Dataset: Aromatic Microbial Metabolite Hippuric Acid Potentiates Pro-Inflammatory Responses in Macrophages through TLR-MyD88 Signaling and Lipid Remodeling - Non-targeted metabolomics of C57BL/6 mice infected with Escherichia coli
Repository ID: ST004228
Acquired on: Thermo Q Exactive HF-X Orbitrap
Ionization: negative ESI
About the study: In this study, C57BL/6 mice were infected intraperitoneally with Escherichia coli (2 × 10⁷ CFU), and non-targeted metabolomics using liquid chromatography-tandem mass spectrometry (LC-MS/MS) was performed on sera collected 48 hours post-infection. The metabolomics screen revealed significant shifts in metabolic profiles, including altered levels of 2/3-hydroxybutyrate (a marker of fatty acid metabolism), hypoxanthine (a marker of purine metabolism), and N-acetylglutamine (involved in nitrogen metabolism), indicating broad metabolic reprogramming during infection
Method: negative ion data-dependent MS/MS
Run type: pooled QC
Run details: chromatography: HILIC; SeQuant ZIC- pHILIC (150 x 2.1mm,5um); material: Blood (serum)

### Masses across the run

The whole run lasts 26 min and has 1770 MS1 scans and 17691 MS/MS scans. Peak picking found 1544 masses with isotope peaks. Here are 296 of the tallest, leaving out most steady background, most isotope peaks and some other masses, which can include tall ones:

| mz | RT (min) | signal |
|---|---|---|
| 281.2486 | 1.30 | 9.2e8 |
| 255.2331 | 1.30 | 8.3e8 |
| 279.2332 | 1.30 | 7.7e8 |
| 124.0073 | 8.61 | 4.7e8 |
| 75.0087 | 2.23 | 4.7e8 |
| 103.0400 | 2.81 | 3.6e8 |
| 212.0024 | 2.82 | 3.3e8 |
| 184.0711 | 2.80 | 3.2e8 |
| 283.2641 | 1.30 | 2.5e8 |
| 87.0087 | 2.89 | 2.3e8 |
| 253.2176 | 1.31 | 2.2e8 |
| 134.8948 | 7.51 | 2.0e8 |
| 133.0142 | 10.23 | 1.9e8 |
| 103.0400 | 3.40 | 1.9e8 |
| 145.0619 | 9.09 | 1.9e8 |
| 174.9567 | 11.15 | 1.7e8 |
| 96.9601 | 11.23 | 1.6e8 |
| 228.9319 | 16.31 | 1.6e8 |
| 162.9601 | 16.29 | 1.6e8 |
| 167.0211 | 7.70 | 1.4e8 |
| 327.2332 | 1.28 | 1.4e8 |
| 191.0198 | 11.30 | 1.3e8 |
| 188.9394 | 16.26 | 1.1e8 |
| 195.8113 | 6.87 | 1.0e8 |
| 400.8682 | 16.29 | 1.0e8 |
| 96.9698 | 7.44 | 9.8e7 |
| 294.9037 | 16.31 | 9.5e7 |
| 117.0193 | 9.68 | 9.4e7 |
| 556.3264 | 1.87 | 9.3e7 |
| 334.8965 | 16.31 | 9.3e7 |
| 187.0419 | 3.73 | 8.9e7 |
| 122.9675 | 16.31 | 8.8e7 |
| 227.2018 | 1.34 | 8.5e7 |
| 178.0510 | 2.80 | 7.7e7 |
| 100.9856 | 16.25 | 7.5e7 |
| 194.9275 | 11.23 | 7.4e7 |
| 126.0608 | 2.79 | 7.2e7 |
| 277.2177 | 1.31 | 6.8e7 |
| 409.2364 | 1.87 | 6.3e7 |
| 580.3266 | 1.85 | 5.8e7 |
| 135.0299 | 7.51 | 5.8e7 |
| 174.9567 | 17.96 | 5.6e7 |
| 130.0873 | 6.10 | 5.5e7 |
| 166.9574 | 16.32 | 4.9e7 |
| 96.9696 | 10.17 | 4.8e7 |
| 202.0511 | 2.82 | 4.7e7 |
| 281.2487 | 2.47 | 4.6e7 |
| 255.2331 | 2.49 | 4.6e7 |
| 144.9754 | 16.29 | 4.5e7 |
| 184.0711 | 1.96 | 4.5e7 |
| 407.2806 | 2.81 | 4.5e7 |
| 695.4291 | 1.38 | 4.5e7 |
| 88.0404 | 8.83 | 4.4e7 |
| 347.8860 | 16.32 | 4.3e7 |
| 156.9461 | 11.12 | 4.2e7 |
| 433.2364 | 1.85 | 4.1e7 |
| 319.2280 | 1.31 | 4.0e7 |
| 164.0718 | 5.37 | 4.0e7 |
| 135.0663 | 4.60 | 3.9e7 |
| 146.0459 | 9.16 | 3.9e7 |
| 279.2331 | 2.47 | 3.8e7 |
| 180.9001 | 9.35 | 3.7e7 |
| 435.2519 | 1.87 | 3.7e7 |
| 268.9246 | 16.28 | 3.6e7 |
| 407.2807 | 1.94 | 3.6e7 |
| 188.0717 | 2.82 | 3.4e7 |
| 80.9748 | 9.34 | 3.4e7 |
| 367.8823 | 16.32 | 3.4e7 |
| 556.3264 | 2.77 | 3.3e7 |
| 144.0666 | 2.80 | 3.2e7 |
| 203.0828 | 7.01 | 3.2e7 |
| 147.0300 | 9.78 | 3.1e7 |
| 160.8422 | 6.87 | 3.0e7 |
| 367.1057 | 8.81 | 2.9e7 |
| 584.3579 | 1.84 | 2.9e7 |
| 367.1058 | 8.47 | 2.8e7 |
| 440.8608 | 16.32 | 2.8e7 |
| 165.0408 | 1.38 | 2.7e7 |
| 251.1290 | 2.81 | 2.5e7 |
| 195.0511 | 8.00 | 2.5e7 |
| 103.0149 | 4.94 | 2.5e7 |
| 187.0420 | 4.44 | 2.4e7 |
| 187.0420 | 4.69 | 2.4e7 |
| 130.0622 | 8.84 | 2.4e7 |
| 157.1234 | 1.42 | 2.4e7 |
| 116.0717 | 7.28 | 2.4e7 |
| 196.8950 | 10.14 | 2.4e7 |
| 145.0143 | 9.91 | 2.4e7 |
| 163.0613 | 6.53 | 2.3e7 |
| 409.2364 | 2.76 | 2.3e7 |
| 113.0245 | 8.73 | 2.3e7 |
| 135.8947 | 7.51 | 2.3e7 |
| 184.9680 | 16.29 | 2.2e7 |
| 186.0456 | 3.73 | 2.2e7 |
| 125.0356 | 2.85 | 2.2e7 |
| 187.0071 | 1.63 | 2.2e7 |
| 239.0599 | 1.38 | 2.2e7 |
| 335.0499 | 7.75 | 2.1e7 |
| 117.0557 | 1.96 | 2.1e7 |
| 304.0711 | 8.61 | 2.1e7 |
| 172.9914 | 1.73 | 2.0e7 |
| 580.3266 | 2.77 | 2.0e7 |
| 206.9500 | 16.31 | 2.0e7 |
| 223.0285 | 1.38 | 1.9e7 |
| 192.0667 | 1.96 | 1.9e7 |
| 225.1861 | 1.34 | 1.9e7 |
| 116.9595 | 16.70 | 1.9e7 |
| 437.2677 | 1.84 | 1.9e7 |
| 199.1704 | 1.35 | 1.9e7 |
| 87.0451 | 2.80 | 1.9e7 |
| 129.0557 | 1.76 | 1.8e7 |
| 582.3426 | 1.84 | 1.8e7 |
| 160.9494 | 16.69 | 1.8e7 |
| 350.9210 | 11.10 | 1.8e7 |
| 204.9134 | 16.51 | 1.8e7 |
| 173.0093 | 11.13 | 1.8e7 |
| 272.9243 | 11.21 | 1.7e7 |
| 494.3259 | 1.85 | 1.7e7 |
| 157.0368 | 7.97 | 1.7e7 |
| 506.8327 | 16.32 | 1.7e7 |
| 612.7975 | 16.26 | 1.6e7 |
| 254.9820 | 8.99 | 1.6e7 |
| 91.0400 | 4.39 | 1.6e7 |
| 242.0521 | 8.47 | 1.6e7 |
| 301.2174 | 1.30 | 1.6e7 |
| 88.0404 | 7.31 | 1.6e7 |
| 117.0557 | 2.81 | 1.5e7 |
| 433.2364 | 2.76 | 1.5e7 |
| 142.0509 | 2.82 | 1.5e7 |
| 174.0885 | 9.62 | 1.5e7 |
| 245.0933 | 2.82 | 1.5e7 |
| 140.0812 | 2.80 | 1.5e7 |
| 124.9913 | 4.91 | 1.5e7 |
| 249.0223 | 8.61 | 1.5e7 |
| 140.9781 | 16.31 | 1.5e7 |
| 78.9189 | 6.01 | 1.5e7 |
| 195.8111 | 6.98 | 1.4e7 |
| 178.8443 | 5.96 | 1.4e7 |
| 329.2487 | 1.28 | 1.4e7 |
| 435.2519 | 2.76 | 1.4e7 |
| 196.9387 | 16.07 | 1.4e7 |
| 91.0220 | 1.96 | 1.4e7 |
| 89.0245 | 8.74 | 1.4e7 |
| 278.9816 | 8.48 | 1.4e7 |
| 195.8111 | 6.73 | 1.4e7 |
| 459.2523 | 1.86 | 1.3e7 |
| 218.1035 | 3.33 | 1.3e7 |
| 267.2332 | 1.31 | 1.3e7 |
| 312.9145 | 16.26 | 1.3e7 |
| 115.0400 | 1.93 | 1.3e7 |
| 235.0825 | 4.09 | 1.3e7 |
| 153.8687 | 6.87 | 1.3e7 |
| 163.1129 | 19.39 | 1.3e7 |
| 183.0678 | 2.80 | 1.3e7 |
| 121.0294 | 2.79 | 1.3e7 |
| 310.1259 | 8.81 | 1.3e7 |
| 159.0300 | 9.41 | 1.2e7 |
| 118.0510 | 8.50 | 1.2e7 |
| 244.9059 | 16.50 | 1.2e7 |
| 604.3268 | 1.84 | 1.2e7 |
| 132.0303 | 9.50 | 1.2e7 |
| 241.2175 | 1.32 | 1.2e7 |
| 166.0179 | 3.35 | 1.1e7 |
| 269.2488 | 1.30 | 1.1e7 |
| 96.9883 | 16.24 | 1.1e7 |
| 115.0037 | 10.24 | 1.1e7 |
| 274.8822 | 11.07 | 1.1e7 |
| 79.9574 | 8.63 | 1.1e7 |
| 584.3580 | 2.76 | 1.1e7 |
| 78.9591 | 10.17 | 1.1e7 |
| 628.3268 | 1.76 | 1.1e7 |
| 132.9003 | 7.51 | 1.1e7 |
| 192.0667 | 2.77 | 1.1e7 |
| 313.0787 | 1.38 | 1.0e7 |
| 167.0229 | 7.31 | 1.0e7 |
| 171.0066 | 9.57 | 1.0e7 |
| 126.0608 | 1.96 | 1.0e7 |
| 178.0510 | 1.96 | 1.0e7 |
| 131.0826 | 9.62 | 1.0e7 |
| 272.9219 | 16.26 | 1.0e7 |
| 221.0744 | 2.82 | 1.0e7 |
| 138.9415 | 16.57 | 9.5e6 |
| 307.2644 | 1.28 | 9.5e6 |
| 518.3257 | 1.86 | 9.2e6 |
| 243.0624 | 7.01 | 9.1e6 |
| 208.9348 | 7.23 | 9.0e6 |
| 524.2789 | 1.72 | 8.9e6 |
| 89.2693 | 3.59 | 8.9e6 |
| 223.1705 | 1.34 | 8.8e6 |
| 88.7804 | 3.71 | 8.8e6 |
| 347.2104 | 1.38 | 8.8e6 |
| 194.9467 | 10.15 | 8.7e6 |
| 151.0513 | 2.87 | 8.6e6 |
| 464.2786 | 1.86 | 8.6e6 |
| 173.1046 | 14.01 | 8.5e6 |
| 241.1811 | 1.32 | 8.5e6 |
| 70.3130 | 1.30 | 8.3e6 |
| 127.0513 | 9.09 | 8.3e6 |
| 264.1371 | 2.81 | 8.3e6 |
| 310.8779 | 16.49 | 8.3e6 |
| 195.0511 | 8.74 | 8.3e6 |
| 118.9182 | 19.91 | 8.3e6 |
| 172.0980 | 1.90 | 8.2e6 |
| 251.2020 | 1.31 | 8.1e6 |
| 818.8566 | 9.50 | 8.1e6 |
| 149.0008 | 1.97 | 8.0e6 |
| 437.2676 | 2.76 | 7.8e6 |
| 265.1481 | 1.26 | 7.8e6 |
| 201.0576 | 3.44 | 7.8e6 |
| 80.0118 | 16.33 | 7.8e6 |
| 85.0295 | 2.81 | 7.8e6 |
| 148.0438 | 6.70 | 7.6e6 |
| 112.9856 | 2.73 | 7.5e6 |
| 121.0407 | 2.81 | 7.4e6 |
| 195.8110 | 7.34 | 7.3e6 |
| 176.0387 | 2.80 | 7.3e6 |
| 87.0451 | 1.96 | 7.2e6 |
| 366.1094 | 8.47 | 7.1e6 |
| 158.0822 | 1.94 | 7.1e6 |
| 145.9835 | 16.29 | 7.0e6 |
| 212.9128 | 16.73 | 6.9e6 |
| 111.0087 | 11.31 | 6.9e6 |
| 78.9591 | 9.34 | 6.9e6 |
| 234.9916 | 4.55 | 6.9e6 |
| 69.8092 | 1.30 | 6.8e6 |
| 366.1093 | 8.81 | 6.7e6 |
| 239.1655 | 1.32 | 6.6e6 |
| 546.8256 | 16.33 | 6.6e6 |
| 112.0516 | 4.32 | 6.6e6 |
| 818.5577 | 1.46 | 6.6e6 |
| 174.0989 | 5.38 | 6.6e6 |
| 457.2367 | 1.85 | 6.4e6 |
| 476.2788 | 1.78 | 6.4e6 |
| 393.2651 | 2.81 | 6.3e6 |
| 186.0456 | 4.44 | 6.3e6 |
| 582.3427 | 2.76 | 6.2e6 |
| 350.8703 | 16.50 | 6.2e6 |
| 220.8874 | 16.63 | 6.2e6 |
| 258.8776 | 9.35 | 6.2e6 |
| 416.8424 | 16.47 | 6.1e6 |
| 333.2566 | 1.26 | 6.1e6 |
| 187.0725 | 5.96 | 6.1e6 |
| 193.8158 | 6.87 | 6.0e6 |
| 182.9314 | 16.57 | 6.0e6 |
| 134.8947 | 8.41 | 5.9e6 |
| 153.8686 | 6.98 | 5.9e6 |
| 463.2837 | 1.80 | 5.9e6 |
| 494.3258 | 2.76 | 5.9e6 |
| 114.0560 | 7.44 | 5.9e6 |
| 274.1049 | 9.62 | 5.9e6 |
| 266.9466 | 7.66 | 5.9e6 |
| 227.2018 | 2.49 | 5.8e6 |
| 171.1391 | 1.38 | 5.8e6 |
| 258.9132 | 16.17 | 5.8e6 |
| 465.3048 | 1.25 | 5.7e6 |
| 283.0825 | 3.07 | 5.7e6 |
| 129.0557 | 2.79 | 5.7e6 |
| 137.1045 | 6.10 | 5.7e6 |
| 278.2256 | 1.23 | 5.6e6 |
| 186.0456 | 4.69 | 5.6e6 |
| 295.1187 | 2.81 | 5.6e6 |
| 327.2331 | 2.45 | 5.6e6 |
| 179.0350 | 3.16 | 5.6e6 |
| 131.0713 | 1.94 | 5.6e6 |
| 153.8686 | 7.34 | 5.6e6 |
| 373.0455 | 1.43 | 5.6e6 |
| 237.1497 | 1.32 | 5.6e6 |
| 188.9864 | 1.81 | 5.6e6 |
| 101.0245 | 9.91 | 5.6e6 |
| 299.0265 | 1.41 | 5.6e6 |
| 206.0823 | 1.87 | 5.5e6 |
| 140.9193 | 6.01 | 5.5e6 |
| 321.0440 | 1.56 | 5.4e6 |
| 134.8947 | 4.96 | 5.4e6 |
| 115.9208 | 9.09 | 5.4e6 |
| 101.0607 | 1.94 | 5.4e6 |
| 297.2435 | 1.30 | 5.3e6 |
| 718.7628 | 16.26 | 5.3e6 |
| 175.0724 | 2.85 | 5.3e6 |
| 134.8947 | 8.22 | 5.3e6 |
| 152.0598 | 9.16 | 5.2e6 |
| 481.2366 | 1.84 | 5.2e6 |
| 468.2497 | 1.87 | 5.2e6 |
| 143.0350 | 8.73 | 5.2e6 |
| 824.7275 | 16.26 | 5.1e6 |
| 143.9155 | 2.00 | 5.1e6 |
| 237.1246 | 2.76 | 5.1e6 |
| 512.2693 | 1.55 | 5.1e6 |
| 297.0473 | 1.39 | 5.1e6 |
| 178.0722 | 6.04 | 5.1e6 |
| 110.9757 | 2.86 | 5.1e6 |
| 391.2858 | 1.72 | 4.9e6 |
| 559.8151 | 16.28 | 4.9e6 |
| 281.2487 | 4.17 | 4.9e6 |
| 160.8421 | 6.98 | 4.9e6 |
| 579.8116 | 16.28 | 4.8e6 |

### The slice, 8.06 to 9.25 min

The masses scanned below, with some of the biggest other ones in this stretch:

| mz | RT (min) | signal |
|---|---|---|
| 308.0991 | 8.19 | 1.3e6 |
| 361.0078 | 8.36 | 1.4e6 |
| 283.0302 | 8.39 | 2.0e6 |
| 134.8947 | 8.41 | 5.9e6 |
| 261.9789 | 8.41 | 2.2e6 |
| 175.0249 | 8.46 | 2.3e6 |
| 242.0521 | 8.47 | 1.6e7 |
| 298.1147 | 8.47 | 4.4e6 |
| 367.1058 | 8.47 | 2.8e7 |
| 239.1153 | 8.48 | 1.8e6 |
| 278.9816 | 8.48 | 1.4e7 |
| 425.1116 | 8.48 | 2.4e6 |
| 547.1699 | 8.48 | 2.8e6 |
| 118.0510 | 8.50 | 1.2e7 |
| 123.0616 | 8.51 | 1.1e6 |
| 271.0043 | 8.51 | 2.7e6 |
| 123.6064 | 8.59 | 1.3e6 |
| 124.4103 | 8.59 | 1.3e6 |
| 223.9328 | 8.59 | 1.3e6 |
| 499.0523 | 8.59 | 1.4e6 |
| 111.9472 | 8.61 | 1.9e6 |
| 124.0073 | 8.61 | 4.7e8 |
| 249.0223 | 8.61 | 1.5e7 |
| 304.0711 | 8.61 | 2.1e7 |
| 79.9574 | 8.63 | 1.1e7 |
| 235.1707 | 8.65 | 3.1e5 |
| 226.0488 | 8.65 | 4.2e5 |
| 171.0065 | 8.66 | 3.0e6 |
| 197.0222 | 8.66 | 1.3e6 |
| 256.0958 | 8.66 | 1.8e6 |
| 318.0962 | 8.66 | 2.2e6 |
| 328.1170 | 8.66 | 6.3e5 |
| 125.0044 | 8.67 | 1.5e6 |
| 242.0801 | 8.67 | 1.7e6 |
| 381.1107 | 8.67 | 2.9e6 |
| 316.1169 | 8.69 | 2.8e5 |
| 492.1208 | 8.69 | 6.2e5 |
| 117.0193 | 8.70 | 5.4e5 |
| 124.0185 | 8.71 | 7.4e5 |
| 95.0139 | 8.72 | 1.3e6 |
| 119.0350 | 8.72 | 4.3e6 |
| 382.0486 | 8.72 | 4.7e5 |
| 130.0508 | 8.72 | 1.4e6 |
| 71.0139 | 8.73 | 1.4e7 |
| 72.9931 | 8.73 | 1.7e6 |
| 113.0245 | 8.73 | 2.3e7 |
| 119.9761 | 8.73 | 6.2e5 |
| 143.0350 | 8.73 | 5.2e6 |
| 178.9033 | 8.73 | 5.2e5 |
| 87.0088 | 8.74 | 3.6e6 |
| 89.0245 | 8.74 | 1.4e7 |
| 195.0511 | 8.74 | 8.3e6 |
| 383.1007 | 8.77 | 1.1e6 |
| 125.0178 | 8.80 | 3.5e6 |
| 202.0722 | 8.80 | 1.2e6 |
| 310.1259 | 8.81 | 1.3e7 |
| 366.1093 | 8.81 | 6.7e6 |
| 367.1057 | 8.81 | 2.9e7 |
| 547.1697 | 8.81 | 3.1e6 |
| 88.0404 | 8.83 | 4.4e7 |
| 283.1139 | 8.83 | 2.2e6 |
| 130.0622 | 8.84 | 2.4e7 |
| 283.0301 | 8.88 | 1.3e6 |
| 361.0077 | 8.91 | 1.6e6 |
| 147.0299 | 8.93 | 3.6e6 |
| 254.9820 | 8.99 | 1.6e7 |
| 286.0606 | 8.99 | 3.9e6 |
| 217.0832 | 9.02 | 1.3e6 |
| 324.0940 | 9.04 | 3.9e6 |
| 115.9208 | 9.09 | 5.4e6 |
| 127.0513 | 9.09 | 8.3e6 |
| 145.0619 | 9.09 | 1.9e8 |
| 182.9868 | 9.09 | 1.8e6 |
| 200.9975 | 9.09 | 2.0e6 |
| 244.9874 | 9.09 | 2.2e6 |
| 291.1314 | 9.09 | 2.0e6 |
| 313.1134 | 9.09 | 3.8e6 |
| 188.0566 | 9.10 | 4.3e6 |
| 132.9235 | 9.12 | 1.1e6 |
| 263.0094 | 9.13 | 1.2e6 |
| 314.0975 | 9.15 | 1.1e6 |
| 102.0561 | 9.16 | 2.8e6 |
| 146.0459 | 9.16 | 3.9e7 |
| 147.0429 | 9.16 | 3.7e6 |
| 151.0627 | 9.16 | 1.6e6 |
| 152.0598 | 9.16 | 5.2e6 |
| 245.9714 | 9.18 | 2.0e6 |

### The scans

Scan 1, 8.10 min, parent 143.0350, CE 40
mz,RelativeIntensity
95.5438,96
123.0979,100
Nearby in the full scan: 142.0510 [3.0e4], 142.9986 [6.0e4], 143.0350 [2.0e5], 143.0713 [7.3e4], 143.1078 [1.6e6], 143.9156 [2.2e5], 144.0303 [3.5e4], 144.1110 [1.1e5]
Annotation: Composition C6H7O4-; not identified further. This scan alone may not settle the call. The spectrum may be mixed.

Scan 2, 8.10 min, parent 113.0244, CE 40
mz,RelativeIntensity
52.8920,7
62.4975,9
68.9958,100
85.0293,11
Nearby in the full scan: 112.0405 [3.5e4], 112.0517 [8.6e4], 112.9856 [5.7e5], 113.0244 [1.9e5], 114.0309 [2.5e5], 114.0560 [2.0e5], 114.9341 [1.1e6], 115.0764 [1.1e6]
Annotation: Ion C5H5O3-, likely [M-H]- of C5H6O3; structure open. Some main peaks are unassigned, so the spectrum may be mixed. The spectrum may be mixed.

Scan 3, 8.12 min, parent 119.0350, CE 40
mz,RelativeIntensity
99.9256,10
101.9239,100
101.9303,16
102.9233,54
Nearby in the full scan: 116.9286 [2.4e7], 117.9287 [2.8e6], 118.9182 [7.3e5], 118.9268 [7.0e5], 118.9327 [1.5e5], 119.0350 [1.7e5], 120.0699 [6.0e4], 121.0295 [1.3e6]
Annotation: Likely inorganic or metal-containing ion. (p = 0.80) The spectrum may be mixed.

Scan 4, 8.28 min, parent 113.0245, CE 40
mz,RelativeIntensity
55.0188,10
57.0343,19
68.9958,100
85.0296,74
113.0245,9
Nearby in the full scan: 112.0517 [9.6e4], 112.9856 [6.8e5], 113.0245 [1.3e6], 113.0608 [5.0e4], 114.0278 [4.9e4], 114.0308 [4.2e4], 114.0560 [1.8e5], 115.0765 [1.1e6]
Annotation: Ion C5H5O3-, likely [M-H]- of C5H6O3; structure open. (p = 0.87).
Peak assignments:
55.0188 C3H3O-
57.0343 C3H5O-
85.0296 C4H5O2-
113.0245 precursor
Possible structures for C5H6O3 [M-H]- (probability):
18% CC1=C(O)C(=O)CO1
5% 2-oxopent-4-enoate, C=CCC(=O)C(=O)O
4% 3-hydroxy-4-methyl-2H-furan-5-one, CC1=C(O)COC1=O
4% 5-hydroxy-2-oxopent-3-enal, O=CC(=O)C=CCO
4% 1,5-dihydroxypenta-1,4-dien-3-one, O=C(C=CO)C=CO
65% something else

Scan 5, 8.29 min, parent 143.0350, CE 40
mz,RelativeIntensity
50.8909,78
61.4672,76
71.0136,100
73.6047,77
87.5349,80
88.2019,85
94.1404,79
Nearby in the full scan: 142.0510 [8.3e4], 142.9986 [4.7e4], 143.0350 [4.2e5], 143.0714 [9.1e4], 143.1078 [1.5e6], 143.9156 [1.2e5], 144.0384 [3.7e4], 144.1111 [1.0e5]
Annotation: Ion formula probably C6H7O4-. This scan alone may not settle the call. The spectrum may be mixed.

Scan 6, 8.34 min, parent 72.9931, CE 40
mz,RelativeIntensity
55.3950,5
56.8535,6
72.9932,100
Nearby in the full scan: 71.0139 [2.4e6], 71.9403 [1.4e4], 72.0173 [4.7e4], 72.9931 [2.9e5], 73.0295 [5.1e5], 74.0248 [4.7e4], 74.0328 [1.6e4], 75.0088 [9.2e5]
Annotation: Ion formula probably C2HO3-. May be an in-source fragment. The spectrum may be mixed.

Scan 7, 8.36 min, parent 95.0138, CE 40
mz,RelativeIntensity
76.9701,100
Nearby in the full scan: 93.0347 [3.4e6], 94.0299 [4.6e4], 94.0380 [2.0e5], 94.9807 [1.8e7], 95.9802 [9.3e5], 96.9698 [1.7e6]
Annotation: Ion formula probably C5H3O2-. This ion alone may not settle the call. Some main peaks are unassigned, so the spectrum may be mixed. The spectrum may be mixed.

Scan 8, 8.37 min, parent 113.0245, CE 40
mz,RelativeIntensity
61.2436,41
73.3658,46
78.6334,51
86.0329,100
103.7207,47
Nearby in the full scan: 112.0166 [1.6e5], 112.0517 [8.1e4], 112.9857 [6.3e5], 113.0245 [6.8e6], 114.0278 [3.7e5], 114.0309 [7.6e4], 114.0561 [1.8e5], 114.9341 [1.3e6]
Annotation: Composition C5H5O3-; not identified further. This scan alone may not settle the call. Some main peaks are unassigned, so the spectrum may be mixed.

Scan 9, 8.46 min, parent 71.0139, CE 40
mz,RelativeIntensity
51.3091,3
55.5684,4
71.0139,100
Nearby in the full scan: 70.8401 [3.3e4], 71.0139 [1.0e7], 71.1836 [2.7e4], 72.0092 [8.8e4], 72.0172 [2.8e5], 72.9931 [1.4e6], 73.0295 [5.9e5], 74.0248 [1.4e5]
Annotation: Composition C3H3O2-; not identified further. May be an in-source fragment.

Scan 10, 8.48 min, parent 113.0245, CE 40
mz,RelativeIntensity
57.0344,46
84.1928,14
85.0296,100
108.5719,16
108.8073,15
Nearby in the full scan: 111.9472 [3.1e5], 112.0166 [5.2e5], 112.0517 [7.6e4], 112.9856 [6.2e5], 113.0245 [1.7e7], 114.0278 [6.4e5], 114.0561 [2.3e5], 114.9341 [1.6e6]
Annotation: Ion C5H5O3-, likely [M-H]- of C5H6O3; structure open. (p = 0.98). Class: Organooxygen compounds.
Peak assignments:
57.0344 C3H5O-
85.0296 C4H5O2-
Possible structures for C5H6O3 [M-H]- (probability):
31% CC1=C(O)C(=O)CO1
5% 3-hydroxy-2-oxopent-3-enal, CC=C(O)C(=O)C=O
4% 5-hydroxy-2-oxopent-3-enal, O=CC(=O)C=CCO
3% CC1=COC(O)C1=O (in silico)
57% something else

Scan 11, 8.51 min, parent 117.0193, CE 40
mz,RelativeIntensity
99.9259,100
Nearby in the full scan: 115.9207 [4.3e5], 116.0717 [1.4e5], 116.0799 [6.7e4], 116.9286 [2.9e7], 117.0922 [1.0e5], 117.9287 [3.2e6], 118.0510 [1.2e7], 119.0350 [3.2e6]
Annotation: Ion formula probably C4H5O4-. This ion alone may not settle the call. The spectrum may be mixed.

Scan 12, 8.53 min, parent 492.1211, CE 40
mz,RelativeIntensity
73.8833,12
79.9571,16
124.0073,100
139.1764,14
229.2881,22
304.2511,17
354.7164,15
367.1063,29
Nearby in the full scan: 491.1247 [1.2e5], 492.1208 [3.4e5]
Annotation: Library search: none. Ranked ion formulas (unconfirmed): C16H30NO12S2- 0.36.

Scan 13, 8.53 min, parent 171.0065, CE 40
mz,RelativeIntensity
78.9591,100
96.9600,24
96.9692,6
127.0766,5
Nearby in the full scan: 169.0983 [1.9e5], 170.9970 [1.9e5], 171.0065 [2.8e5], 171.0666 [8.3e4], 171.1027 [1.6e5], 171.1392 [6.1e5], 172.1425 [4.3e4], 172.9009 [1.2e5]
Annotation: Ion C3H8O6P-, likely [M-H]- of C3H9O6P; structure open. (p = 0.95).
Peak assignments:
78.9591 O3P-
96.9692 H2O4P-
Possible structures for C3H9O6P [M-H]- (probability):
26% Glycerol 3-phosphate, O=P(O)(O)OCC(O)CO
23% Glycerol 2-phosphate, O=P(O)(O)OC(CO)CO
51% something else

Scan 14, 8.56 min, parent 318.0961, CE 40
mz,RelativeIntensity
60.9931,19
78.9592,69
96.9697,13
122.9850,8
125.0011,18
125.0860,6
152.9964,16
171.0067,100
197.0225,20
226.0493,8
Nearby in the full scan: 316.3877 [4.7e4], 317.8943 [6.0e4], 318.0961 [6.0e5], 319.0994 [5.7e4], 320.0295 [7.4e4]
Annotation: C9H21NO9P- fits the precursor's mass; [M+HCOO]- of C8H20NO7P. Structure not assigned.
Peak assignments:
60.9931 CHO3-
78.9592 O3P-
96.9697 H2O4P-
122.9850 C2H4O4P-
125.0011 C2H6O4P-
152.9964 C3H6O5P-
171.0067 C3H8O6P-
197.0225 C5H10O6P-
226.0493 C6H13NO6P-

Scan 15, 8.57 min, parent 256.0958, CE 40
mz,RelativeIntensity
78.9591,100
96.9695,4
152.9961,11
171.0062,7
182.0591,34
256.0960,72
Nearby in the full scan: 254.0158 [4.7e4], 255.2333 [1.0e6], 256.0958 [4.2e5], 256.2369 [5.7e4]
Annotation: Level 2: Glycero-3-phosphocholine | C8H20NO6P | [M-H]- | C[N+](C)(C)CCOP(=O)([O-])OCC(O)CO.
Peak assignments:
78.9591 O3P- metaphosphate
96.9695 H2O4P- dihydrogen phosphate
152.9961 C3H6O5P- glycerophosphate minus water
171.0062 C3H8O6P-
182.0591 C5H13NO4P- (*OP(=O)([O-])OCC[N+](C)(C)C)
256.0960 precursor

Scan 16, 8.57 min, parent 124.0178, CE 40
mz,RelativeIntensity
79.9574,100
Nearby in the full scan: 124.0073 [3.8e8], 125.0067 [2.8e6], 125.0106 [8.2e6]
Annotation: Likely inorganic or metal-containing ion. (p = 0.65) The spectrum may be mixed.

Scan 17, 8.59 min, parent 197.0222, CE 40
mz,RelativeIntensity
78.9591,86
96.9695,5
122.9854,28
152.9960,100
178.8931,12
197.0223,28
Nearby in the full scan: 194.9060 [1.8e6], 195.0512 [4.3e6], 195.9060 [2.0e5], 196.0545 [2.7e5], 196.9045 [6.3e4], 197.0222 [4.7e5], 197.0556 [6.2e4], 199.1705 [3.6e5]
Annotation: Elutes with scan 14, which has this ion among its fragments, so it may be a piece broken off in the ion source. From this scan alone: Composition C5H10O6P-; not identified further. (p = 1.00).
Peak assignments:
78.9591 O3P-
96.9695 H2O4P-
122.9854 C2H4O4P-
152.9960 C3H6O5P-
197.0223 precursor

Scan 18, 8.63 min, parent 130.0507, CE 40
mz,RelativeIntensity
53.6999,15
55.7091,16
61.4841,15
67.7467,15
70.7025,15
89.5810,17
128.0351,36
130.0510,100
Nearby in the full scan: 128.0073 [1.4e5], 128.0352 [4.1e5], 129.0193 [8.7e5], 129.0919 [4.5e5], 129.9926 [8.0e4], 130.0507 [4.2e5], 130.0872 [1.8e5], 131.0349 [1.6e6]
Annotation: Composition C5H8NO3-; not identified further. This scan alone may not settle the call.

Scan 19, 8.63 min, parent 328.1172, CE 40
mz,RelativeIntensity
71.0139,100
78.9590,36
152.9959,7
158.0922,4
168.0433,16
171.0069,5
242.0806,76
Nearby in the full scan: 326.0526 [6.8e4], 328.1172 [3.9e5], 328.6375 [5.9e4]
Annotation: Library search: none. Ranked ion formulas (unconfirmed): C11H23NO8P- 0.63. If C11H23NO8P-: assigned product ions: 242.0806 C7H17NO6P-, 171.0069 C3H8O6P-, 168.0433 C4H11NO4P-, 152.9959 C3H6O5P-, 78.9590 O3P-, 71.0139 C3H3O2-.

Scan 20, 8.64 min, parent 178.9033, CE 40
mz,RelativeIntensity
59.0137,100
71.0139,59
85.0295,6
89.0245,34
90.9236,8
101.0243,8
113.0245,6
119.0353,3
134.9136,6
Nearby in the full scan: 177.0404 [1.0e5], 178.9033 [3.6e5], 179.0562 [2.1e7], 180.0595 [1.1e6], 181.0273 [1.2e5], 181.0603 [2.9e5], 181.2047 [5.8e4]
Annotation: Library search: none. No confident formula. The spectrum may be mixed.

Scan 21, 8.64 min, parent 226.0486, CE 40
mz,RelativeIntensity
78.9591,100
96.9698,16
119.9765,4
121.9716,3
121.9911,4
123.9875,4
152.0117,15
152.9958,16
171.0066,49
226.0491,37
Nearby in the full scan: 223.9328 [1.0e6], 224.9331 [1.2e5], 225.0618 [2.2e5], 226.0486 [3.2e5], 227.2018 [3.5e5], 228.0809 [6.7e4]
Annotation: Composition C6H13NO6P-; not identified further. (p = 1.00). Class: Glycerophospholipids.
Peak assignments:
78.9591 O3P-
96.9698 H2O4P-
152.0117 C3H7NO4P-
152.9958 C3H6O5P-
171.0066 C3H8O6P-
226.0491 precursor

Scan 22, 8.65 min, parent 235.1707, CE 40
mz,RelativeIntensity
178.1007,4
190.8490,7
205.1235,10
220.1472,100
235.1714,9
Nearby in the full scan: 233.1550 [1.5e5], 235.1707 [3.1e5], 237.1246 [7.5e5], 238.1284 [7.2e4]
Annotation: Ion C15H23O2-, likely [M-H]- of C15H24O2; structure open. (p = 1.00).
Peak assignments:
205.1235 C13H17O2-
220.1472 C14H20O2-•
235.1714 precursor
Possible structures for C15H24O2 [M-H]- (probability):
31% 2,6-di-tert-butyl-4-methoxyphenol, COc1cc(C(C)(C)C)c(O)c(C(C)(C)C)c1
16% 2,5-Di-tert-butyl-4-methoxyphenol, COc1cc(C(C)(C)C)c(O)cc1C(C)(C)C
53% something else

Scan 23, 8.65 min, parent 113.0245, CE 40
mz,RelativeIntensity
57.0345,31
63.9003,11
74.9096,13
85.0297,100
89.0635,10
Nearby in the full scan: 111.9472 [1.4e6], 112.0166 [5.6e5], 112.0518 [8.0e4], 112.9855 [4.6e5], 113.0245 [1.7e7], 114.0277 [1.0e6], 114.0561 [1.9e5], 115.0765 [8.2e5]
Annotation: Ion C5H5O3-, likely [M-H]- of C5H6O3; structure open. (p = 0.94).
Peak assignments:
57.0345 C3H5O-
85.0297 C4H5O2-
Possible structures for C5H6O3 [M-H]- (probability):
35% CC1=C(O)C(=O)CO1
4% 3,4-dioxopentanal, CC(=O)C(=O)CC=O
61% something else

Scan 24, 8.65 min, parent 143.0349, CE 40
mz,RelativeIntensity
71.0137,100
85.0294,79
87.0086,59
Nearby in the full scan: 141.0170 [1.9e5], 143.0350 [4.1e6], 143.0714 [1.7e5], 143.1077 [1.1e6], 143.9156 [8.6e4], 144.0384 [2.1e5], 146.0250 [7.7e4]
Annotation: Composition C6H7O4-; not identified further. (p = 1.00).
Peak assignments:
71.0137 C3H3O2-
85.0294 C4H5O2-
87.0086 C3H3O3-

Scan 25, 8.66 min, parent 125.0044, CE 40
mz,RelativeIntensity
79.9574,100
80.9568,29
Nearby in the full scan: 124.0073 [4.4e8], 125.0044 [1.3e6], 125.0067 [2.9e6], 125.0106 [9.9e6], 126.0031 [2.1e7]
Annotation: Likely inorganic or metal-containing ion. (p = 0.80) The spectrum may be mixed.

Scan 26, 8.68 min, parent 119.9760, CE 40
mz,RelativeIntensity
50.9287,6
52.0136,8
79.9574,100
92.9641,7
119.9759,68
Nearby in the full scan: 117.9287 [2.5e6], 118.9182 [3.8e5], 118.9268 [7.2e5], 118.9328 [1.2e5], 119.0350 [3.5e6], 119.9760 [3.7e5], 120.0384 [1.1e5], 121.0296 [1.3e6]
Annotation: Ion C2H2NO3S-, likely [M-H]- of C2H3NO3S; structure open. (p = 0.89).
Possible structures for C2H3NO3S [M-H]- (probability):
28% cyanomethanesulfonic acid, N#CCS(=O)(=O)O
3% oxirene-2-sulfonamide, NS(=O)(=O)C1=CO1
69% something else

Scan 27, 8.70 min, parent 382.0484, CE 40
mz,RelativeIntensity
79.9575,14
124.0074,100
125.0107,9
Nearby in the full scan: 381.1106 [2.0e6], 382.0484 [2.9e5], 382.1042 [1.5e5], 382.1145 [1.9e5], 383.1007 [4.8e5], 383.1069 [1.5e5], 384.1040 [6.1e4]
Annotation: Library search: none. Ranked ion formulas (unconfirmed): C16H11F3N3O3S- 0.55. Top candidate: [M-H]- of C16H12F3N3O3S. The spectrum may be mixed.

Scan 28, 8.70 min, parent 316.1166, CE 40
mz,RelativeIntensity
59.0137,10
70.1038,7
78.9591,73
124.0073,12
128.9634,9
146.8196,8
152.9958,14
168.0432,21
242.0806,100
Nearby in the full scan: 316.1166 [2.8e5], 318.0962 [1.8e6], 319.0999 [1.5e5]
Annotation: C8H20NO6P, seen as [M+CH3COO]-; assigned to Glycero-3-phosphocholine, C[N+](C)(C)CCOP(=O)([O-])OCC(O)CO. (p = 0.96).
Peak assignments:
59.0137 C2H3O2-
78.9591 O3P- metaphosphate
152.9958 C3H6O5P- glycerophosphate minus water
168.0432 C4H11NO4P-
242.0806 C7H17NO6P- (*[N+](C)(C)CCOP(=O)([O-])OCC(O)CO)
Possible structures for C8H20NO6P [M+CH3COO]- (probability):
96% Glycero-3-phosphocholine, C[N+](C)(C)CCOP(=O)([O-])OCC(O)CO
4% something else

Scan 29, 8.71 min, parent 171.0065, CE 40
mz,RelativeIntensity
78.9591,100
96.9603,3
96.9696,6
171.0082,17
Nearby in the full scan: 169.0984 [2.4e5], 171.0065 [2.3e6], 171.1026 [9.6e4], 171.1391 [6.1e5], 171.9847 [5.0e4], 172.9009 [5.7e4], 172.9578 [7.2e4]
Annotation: Elutes with scan 14, whose fragments include this mass, so it may be a piece formed before the scan. Going by this scan only: Ion C3H8O6P-, likely [M-H]- of C3H9O6P; structure open. (p = 0.96).
Peak assignments:
78.9591 O3P-
96.9696 H2O4P-
171.0082 precursor
Possible structures for C3H9O6P [M-H]- (probability):
27% Glycerol 3-phosphate, O=P(O)(O)OCC(O)CO
23% Glycerol 2-phosphate, O=P(O)(O)OC(CO)CO
50% something else

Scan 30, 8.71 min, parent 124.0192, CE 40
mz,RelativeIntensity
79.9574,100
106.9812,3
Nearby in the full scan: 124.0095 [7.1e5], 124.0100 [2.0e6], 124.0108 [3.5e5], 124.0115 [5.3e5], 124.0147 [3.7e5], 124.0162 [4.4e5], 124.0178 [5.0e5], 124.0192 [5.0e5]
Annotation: Likely inorganic or metal-containing ion. (p = 0.80) The spectrum may be mixed.

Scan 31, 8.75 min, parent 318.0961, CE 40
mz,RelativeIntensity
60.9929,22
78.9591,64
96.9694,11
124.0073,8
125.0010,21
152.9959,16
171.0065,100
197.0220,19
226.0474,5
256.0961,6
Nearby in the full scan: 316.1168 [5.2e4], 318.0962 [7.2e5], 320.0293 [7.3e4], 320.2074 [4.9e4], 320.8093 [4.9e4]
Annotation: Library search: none. Ranked ion formulas (unconfirmed): C9H21NO9P- 0.55. If C9H21NO9P-: assigned ions: 256.0961 C8H19NO6P-, 197.0220 C5H10O6P-, 171.0065 C3H8O6P-, 152.9959 C3H6O5P-, 125.0010 C2H6O4P-, 96.9694 H2O4P-, 78.9591 O3P-, 60.9929 CHO3-.

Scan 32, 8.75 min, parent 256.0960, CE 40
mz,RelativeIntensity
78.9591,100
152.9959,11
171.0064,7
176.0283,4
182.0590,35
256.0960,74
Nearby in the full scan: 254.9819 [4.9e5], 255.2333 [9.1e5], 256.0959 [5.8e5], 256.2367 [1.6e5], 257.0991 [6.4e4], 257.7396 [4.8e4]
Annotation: Comes out with scan 28, and the two masses fit one molecule, C8H20NO6P, as [M+CH3COO]- there and [M-H]- here. C8H20NO6P, seen as [M-H]-. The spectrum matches Glycero-3-phosphocholine, C[N+](C)(C)CCOP(=O)([O-])OCC(O)CO (MSI level 2).
Peak assignments:
78.9591 O3P- metaphosphate
152.9959 C3H6O5P- glycerophosphate minus water
171.0064 C3H8O6P-
182.0590 C5H13NO4P- (*OP(=O)([O-])OCC[N+](C)(C)C)
256.0960 precursor

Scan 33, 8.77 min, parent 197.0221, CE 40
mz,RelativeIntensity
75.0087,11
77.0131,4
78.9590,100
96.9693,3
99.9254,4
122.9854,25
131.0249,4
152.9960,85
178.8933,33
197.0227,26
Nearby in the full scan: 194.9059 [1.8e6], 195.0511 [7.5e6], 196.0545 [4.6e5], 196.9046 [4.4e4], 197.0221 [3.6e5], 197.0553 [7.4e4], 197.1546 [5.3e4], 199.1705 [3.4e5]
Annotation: This mass peaks at the same time as that of scan 14, which has this ion among its fragments, so it may be a piece formed before the scan. From this scan alone: Composition C5H10O6P-; not identified further. (p = 1.00). Class: Glycerophospholipids.
Peak assignments:
75.0087 C2H3O3-
78.9590 O3P-
122.9854 C2H4O4P-
152.9960 C3H6O5P-
197.0227 precursor

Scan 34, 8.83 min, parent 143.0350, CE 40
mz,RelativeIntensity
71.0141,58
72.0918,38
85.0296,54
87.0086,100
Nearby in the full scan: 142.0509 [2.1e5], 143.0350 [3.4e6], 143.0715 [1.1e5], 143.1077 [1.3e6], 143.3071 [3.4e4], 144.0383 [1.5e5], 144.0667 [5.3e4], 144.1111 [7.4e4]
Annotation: Composition C6H7O4-; not identified further. (p = 1.00).
Peak assignments:
71.0141 C3H3O2-
85.0296 C4H5O2-
87.0086 C3H3O3-

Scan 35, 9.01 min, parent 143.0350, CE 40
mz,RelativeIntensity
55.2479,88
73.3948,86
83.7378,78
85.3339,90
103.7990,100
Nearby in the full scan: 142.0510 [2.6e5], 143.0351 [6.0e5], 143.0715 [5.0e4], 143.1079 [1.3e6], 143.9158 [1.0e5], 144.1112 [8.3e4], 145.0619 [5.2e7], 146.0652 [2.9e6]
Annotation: Composition C6H7O4-; not identified further. This scan alone may not settle the call. The spectrum may be mixed.

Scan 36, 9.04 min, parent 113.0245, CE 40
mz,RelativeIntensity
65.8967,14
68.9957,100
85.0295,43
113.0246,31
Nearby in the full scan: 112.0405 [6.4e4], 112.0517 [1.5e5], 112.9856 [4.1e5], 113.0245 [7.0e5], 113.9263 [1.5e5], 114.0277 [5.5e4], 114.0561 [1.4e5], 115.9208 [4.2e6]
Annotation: Ion C5H5O3-, likely [M-H]- of C5H6O3; structure open. Some main peaks are unassigned, so the spectrum may be mixed.

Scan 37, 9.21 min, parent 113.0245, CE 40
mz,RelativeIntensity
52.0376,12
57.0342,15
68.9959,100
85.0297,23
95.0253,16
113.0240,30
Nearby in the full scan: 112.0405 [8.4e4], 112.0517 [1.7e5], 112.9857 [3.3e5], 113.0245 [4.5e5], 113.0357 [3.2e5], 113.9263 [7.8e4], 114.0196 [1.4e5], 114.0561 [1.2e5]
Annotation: Ion C5H5O3-, likely [M-H]- of C5H6O3; structure open. The spectrum may be mixed.

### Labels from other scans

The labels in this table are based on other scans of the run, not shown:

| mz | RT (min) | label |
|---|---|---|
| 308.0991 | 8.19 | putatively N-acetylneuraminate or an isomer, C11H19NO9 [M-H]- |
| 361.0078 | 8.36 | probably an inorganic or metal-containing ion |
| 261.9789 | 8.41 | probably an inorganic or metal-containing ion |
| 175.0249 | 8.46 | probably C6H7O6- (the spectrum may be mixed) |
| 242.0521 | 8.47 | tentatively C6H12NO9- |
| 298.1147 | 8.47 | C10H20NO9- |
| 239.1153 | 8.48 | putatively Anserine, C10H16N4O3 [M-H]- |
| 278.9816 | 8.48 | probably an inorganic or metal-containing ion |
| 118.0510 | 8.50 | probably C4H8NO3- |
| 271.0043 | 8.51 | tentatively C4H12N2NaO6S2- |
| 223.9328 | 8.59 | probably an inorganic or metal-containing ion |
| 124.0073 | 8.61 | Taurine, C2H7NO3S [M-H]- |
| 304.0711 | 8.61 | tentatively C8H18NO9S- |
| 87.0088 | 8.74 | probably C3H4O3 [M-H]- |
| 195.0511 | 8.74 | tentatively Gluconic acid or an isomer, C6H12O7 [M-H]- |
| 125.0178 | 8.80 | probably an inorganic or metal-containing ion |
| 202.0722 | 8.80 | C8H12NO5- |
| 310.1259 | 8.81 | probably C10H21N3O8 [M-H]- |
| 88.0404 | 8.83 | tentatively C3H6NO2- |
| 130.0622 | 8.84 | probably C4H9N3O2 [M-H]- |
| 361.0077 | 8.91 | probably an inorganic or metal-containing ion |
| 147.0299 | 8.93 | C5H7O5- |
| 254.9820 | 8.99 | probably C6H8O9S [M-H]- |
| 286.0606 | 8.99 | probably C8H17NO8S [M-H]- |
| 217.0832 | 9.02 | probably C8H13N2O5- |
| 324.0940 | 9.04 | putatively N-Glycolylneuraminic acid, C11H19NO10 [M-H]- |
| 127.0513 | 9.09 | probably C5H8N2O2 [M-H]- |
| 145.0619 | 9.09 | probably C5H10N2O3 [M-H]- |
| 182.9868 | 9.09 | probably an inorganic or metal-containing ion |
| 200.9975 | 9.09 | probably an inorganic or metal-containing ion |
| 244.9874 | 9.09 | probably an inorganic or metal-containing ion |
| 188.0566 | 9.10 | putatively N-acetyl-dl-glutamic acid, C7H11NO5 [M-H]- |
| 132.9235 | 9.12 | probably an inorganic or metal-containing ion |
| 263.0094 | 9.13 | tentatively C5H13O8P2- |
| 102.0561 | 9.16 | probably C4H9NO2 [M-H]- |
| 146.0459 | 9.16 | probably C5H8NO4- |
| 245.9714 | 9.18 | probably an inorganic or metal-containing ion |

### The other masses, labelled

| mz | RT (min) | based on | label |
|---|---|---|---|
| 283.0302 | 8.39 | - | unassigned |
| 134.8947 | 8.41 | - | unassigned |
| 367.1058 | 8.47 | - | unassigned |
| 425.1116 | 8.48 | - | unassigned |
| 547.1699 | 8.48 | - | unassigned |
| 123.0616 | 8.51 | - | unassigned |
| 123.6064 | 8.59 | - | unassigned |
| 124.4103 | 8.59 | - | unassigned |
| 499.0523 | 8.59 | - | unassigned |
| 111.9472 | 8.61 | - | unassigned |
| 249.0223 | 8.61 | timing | probably [2M-H]- of the molecule that gives 124.0073 (Taurine) |
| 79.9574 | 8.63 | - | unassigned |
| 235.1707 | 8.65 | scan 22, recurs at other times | probably C15H24O2 [M-H]- (perhaps background, or a peak's tail) |
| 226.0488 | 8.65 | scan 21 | C6H13NO6P- |
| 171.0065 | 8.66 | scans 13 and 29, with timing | C3H8O6P-, probably an in-source fragment of the molecule that gives 318.0962 (C8H20NO7P) |
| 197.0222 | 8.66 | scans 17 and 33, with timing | C5H10O6P-, probably an in-source fragment of the molecule that gives 318.0962 (C8H20NO7P) |
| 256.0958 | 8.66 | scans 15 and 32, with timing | probably [M-H]- of the molecule that gives 316.1169 (Glycero-3-phosphocholine) |
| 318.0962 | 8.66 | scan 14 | probably C8H20NO7P [M+HCOO]- |
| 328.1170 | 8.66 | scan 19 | unassigned |
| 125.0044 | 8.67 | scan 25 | probably an inorganic or metal-containing ion |
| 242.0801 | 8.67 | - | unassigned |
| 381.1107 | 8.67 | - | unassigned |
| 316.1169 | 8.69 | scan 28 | Glycero-3-phosphocholine, C8H20NO6P [M+CH3COO]- |
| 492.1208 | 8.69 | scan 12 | unassigned |
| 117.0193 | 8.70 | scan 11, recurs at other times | tentatively C4H5O4- (the spectrum may be mixed) (perhaps background, or a peak's tail) |
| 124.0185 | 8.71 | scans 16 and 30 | probably an inorganic or metal-containing ion |
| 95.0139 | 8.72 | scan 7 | tentatively C5H3O2- (the spectrum may be mixed) |
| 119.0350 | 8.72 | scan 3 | probably an inorganic or metal-containing ion |
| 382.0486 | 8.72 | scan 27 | unassigned |
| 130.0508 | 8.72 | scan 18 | probably C5H8NO3- |
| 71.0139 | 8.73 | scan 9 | probably C3H3O2- |
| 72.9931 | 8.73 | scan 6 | tentatively C2HO3- (the spectrum may be mixed) |
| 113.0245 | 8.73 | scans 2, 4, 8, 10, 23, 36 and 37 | probably C5H6O3 [M-H]- (the spectrum may be mixed) |
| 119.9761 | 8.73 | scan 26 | probably C2H3NO3S [M-H]- |
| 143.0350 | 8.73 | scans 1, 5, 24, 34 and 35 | probably C6H7O4- (the spectrum may be mixed) |
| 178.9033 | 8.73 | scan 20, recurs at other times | unassigned (perhaps background, or a peak's tail) |
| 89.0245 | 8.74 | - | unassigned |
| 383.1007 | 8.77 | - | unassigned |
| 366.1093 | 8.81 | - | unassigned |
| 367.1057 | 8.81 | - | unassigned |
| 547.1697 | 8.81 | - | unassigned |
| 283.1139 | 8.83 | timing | probably [2M+Na-2H]- of the molecule that gives 130.0622 (C4H9N3O2) |
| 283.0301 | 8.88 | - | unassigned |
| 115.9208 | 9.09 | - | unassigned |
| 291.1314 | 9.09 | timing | probably [2M-H]- of the molecule that gives 145.0619 (C5H10N2O3) |
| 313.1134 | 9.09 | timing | probably [2M+Na-2H]- of the molecule that gives 145.0619 (C5H10N2O3) |
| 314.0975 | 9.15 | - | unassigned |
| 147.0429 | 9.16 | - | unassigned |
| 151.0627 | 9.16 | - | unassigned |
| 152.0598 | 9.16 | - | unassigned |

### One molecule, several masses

- At 8.61 min, 2 masses probably come from one molecule, Taurine (C2H7NO3S): 124.0073 [M-H]- and 249.0223 [2M-H]-.
- At 8.66 min, 3 masses probably come from one molecule, C8H20NO7P: 318.0962 [M+HCOO]-, 171.0065 fragment and 197.0222 fragment.
- At 8.69 min, 2 masses probably come from one molecule, Glycero-3-phosphocholine (C8H20NO6P): 316.1169 [M+CH3COO]- and 256.0958 [M-H]-.
- At 8.84 min, 2 masses probably come from one molecule, C4H9N3O2: 130.0622 [M-H]- and 283.1139 [2M+Na-2H]-.
- At 9.09 min, 3 masses probably come from one molecule, C5H10N2O3: 145.0619 [M-H]-, 291.1314 [2M-H]- and 313.1134 [2M+Na-2H]-.